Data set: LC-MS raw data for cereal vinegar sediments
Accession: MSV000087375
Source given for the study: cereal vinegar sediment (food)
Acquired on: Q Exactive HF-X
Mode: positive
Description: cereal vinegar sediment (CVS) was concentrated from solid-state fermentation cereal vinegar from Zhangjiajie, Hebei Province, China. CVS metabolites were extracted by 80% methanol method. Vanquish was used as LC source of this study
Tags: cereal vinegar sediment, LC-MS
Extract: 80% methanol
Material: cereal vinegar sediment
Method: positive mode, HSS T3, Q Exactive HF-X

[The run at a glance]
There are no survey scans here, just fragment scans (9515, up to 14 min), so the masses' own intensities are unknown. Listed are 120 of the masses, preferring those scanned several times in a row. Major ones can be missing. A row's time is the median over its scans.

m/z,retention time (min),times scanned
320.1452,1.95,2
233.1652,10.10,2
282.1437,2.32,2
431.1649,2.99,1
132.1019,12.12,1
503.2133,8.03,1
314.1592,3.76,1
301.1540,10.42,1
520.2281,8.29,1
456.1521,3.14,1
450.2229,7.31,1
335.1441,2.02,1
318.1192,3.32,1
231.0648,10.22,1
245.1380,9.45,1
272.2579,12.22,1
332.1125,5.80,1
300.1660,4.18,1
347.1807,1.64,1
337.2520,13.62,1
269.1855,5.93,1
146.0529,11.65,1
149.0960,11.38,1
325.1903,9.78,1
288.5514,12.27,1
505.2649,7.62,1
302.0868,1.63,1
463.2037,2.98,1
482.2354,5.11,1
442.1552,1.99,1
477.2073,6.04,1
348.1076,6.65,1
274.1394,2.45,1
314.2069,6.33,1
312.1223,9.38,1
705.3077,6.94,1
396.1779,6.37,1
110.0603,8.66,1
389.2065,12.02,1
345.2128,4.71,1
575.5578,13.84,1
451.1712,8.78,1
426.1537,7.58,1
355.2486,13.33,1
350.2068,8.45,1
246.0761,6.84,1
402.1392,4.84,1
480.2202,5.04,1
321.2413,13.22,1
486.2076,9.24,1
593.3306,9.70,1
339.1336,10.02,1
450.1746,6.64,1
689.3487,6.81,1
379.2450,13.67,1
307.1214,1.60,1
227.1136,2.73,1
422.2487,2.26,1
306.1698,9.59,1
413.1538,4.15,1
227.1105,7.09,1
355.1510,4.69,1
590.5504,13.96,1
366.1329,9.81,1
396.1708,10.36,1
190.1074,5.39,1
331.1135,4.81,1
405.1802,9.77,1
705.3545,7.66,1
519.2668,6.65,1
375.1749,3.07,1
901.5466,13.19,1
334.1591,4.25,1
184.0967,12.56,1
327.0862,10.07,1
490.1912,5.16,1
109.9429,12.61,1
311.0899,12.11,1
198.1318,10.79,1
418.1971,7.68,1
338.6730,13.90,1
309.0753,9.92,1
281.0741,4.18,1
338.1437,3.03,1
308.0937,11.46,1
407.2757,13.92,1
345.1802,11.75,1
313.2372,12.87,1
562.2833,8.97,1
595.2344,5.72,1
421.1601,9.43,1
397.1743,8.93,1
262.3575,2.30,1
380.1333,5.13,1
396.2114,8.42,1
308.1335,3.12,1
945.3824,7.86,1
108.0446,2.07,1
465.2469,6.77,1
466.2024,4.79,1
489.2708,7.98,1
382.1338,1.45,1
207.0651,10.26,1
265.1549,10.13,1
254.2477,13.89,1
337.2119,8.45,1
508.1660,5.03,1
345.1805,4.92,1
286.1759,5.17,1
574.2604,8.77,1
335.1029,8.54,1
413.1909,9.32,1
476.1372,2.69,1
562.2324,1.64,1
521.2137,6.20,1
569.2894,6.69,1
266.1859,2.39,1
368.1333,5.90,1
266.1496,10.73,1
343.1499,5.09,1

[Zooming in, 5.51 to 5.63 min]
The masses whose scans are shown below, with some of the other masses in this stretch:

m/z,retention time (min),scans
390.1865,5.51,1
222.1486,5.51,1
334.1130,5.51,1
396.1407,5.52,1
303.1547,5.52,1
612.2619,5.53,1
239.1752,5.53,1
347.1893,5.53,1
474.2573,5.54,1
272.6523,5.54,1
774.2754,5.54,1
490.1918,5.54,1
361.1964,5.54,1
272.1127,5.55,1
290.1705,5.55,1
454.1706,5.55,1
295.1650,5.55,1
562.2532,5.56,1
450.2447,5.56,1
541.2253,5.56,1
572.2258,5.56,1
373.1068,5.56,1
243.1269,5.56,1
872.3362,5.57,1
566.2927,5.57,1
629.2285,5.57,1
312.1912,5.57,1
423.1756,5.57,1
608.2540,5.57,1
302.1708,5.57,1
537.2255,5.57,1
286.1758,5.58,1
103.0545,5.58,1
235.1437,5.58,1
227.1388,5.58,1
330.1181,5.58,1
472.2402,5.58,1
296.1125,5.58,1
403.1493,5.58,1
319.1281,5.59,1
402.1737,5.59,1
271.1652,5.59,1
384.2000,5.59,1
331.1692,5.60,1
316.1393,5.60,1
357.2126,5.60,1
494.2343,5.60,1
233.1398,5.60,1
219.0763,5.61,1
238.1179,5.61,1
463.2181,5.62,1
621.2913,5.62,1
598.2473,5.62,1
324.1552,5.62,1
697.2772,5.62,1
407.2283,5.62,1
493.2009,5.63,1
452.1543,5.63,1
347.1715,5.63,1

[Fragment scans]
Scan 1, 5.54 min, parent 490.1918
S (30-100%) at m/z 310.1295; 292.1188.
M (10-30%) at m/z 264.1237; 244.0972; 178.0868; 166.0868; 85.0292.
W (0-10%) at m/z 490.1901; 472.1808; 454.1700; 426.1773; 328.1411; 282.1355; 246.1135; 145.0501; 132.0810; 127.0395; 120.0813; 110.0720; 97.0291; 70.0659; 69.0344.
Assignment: Composition C21H32NO12+; not identified further.

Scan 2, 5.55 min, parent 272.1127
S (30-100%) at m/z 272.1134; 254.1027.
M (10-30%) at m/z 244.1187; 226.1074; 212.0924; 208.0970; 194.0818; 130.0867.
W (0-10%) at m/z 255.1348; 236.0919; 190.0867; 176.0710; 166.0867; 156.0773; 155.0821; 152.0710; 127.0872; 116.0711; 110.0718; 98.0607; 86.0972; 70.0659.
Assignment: Composition C12H18NO6+; not identified further.

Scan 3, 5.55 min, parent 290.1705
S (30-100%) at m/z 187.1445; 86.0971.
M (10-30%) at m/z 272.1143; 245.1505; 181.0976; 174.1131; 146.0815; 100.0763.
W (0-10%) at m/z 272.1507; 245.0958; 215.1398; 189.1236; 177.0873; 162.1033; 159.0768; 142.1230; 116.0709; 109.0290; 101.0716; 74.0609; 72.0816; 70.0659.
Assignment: Best ion formula, uncertain: C12H24N3O5+.
Possible structures for C12H23N3O5 [M+H]+ (probability):
Thr-Ile-Gly, CCC(C)C(NC(=O)C(N)C(C)O)C(=O)NCC(=O)O: 0.15
Thr-Leu-Gly, CC(C)CC(NC(=O)C(N)C(C)O)C(=O)NCC(=O)O: 0.06
not listed: 0.79

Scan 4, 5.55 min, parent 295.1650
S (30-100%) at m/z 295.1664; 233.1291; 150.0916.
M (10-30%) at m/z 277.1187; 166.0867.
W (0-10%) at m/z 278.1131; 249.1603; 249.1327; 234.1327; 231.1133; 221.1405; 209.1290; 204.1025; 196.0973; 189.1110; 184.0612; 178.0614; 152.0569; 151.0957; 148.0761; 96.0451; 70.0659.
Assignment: Composition C15H23N2O4+; not identified further.

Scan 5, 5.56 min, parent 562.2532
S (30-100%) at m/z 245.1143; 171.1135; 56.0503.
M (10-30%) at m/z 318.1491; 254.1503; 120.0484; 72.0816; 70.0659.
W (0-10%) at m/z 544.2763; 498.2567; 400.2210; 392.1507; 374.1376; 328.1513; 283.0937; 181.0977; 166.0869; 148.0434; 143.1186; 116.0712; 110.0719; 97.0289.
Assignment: Ion C23H40N5O9S+, likely [M+H]+ of C23H39N5O9S; structure open.

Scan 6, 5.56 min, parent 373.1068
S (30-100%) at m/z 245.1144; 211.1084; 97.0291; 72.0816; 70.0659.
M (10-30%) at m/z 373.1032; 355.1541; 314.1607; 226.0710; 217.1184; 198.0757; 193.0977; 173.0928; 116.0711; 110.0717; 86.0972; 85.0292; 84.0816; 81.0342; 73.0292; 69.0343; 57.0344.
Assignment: Low-mass fragments fit 97.0291 C5H5O2+, 86.0972 C5H12N+, 72.0816 C4H10N+, 70.0659 C4H8N+, 69.0343 C4H5O+. Commonly read as 86.0972 (leucine or isoleucine immonium), 70.0659 (proline immonium), though other structures fit.

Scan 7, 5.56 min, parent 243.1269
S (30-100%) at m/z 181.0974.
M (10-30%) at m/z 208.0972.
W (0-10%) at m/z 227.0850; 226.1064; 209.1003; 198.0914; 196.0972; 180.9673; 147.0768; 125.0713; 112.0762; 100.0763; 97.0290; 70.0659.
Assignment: Low-mass fragments fit 100.0763 C5H10NO+, 70.0659 C4H8N+.

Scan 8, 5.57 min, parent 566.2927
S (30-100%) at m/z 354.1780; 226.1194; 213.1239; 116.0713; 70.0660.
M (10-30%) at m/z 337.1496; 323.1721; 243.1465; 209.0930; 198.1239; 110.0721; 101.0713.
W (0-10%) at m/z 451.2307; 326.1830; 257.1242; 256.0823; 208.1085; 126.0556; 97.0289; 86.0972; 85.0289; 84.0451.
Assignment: Ion C25H40N7O8+, likely [M+H]+ of C25H39N7O8; structure open.

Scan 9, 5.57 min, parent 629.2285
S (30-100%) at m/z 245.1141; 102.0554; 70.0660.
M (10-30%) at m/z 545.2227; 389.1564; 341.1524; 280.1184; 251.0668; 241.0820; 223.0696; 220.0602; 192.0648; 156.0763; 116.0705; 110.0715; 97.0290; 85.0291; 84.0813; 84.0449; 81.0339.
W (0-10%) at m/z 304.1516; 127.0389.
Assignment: Low-mass fragments fit 110.0715 C5H8N3+, 102.0554 C4H8NO2+, 97.0290 C5H5O2+, 84.0449 C4H6NO+, 70.0660 C4H8N+. Commonly read as 110.0715 (histidine immonium), 84.0449 (glutamate or glutamine fragment), 70.0660 (proline immonium), though other structures fit.

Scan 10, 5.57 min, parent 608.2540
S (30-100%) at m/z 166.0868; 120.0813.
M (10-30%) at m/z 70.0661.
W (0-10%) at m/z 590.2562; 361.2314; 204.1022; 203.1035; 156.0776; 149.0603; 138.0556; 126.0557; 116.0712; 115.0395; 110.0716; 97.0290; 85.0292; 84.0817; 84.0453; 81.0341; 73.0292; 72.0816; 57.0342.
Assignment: Formula candidates: C39H34N3O4+ 0.12. Low-mass fragments fit 120.0813 C8H10N+, 110.0716 C5H8N3+. Commonly read as 120.0813 (phenylalanine immonium), though other structures fit.

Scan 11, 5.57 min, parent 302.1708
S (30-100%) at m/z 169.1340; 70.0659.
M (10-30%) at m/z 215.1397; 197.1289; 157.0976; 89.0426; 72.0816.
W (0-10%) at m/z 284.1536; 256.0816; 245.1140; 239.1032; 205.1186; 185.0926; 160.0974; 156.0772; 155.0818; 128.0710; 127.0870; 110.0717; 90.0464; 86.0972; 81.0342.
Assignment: Ion C13H24N3O5+, likely [M+H]+ of C13H23N3O5; structure open.
Possible structures for C13H23N3O5 [M+H]+ (probability):
Pro-Val-Ser, CC(C)C(NC(=O)C1CCCN1)C(=O)NC(CO)C(=O)O: 0.50
not listed: 0.50

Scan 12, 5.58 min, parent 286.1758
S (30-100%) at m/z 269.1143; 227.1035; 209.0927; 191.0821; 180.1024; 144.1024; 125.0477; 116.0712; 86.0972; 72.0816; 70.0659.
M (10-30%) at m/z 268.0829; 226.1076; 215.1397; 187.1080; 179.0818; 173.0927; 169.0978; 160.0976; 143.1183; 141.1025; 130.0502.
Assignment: Ion C13H24N3O4+, likely [M+H]+ of C13H23N3O4; structure open. Likely class: Carboxylic acids and derivatives. A better scan would help confirm this.
Possible structures for C13H23N3O4 [M+H]+ (probability):
Ala-Val-Pro, CC(N)C(=O)NC(C(=O)N1CCCC1C(=O)O)C(C)C: 0.46
Val-Ala-Pro, CC(NC(=O)C(N)C(C)C)C(=O)N1CCCC1C(=O)O: 0.04
CC(C)CC(N)C(=O)NCC(=O)N1CCCC1C(=O)O: 0.03
not listed: 0.47

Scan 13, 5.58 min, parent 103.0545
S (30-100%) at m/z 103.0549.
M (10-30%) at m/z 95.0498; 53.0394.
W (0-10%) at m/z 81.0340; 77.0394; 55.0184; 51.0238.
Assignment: Composition C8H7+; not identified further.

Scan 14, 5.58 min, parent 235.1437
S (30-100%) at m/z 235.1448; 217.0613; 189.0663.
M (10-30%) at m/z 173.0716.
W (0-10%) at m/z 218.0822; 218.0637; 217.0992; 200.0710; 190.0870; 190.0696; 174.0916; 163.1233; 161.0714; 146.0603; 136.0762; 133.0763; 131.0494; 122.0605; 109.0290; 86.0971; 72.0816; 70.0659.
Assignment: Best ion formula, uncertain: C13H19N2O2+. A better scan would help confirm this.

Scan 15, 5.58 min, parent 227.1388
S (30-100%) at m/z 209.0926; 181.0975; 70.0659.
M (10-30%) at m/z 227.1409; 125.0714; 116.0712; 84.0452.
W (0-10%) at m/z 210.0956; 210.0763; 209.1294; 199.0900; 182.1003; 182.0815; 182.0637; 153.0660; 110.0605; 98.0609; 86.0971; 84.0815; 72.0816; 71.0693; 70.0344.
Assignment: Ion C11H19N2O3+, likely [M+H]+ of C11H18N2O3; structure open. Likely class: Carboxylic acids and derivatives.

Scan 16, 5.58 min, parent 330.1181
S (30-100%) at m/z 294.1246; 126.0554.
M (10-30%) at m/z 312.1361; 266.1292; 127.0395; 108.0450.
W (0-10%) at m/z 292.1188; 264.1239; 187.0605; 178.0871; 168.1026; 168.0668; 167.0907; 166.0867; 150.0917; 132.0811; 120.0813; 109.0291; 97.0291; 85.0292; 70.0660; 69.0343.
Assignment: Ion C14H20NO8+, likely [M+H]+ of C14H19NO8; structure open.

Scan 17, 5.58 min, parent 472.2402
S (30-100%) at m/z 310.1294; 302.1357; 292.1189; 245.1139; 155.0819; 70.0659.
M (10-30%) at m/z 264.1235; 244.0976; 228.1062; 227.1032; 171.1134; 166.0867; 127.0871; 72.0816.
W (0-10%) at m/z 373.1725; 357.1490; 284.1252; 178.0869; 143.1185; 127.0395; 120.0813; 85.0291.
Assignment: Ion C20H34N5O8+, likely [M+H]+ of C20H33N5O8; structure open.
Possible structures for C20H33N5O8 [M+H]+ (probability):
CC(NC(=O)C(N)C(C)C)C(=O)NCC(=O)N1CCCC1C(=O)NC(CCC(=O)O)C(=O)O (in silico): 0.10
not listed: 0.90

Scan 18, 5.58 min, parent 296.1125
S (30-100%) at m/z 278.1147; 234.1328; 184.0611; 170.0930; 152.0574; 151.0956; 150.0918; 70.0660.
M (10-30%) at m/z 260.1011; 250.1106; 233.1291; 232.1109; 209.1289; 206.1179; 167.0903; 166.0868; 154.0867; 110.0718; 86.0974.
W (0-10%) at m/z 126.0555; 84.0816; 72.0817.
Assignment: Best ion formula, uncertain: C14H18NO6+. A better scan would help confirm this.

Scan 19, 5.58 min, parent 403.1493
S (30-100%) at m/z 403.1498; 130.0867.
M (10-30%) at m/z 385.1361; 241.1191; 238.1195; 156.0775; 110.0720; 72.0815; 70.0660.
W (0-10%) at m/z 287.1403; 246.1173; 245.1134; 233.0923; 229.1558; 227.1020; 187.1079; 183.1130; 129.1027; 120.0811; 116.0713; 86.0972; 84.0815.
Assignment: Low-mass fragments fit 156.0775 C6H10N3O2+, 130.0867 C6H12NO2+, 110.0720 C5H8N3+, 72.0815 C4H10N+, 70.0660 C4H8N+. Commonly read as 110.0720 (histidine immonium), 70.0660 (proline immonium), though other structures fit.

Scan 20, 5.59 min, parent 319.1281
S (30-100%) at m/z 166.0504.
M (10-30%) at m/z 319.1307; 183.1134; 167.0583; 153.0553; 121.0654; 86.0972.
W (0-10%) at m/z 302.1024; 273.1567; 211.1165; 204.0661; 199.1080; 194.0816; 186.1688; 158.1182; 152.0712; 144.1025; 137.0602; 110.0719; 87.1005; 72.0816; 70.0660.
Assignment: Best ion formula, uncertain: C16H19N2O5+.

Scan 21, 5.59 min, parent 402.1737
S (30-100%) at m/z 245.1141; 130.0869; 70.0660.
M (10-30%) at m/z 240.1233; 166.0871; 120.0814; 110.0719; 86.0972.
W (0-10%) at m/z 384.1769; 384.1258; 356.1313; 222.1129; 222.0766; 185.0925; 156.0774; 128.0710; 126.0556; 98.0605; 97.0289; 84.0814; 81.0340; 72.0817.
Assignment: Neutral losses: C6H10O5 to 240.1233. Low-mass fragments fit 130.0869 C6H12NO2+, 120.0814 C8H10N+, 110.0719 C5H8N3+, 86.0972 C5H12N+, 70.0660 C4H8N+. Commonly read as 110.0719 (histidine immonium), 70.0660 (proline immonium), though other structures fit.

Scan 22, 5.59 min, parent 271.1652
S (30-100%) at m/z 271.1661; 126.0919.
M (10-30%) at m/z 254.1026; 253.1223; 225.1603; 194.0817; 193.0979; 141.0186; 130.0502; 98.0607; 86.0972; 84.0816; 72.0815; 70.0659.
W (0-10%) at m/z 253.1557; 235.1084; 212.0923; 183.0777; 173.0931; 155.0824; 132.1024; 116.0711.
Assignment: Composition C13H23N2O4+; not identified further.

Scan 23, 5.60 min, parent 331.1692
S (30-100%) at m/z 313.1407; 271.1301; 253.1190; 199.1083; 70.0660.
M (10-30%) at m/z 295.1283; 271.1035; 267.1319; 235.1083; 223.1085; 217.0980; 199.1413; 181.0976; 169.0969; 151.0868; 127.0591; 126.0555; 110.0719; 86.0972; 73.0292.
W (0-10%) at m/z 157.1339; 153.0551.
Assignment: Low-mass fragments fit 126.0555 C6H8NO2+, 110.0719 C5H8N3+, 86.0972 C5H12N+, 73.0292 C3H5O2+, 70.0660 C4H8N+. Commonly read as 110.0719 (histidine immonium), 70.0660 (proline immonium), though other structures fit.

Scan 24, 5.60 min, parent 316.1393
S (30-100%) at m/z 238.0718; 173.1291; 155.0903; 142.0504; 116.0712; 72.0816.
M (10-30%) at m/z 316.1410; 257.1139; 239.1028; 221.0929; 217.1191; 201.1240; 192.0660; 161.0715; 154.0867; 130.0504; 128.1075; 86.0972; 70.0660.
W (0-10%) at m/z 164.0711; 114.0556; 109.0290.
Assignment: Composition C14H22NO7+; not identified further. This ion alone may not settle the call.

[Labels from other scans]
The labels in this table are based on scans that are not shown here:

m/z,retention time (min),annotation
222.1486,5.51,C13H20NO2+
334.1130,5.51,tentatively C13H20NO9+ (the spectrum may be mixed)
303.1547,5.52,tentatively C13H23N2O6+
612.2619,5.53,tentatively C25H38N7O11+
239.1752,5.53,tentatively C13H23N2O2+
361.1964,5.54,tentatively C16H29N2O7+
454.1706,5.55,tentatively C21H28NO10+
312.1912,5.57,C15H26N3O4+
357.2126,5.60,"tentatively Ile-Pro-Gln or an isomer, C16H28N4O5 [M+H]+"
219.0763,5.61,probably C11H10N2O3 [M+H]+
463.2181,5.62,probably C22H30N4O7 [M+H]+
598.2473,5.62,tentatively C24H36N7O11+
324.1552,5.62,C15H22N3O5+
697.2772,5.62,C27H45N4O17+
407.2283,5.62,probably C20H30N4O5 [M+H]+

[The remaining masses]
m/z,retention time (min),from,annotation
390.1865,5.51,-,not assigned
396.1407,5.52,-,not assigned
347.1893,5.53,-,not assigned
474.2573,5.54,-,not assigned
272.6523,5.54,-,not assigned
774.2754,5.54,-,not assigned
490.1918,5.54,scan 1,C21H32NO12+
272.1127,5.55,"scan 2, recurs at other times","C12H18NO6+ (perhaps background, or a peak's tail)"
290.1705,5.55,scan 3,tentatively C12H24N3O5+
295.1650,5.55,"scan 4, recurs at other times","C15H23N2O4+ (perhaps background, or a peak's tail)"
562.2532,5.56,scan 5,probably C23H39N5O9S [M+H]+
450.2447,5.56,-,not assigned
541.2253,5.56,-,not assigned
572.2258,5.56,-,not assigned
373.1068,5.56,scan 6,not assigned
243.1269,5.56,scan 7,not assigned
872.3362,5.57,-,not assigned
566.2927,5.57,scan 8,probably C25H39N7O8 [M+H]+
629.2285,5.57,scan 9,not assigned
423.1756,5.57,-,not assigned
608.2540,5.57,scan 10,not assigned
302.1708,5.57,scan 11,probably C13H23N3O5 [M+H]+
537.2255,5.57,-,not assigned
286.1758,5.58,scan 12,probably C13H23N3O4 [M+H]+
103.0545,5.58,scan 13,C8H7+
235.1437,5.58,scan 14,tentatively C13H19N2O2+
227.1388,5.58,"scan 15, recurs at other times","probably C11H18N2O3 [M+H]+ (perhaps background, or a peak's tail)"
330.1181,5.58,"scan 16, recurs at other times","probably C14H19NO8 [M+H]+ (perhaps background, or a peak's tail)"
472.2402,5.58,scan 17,probably C20H33N5O8 [M+H]+
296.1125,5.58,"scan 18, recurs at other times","tentatively C14H18NO6+ (perhaps background, or a peak's tail)"
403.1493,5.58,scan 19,not assigned
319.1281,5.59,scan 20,tentatively C16H19N2O5+
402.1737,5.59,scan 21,not assigned
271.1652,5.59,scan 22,C13H23N2O4+
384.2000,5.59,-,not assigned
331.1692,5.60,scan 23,not assigned
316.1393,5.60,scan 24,probably C14H22NO7+
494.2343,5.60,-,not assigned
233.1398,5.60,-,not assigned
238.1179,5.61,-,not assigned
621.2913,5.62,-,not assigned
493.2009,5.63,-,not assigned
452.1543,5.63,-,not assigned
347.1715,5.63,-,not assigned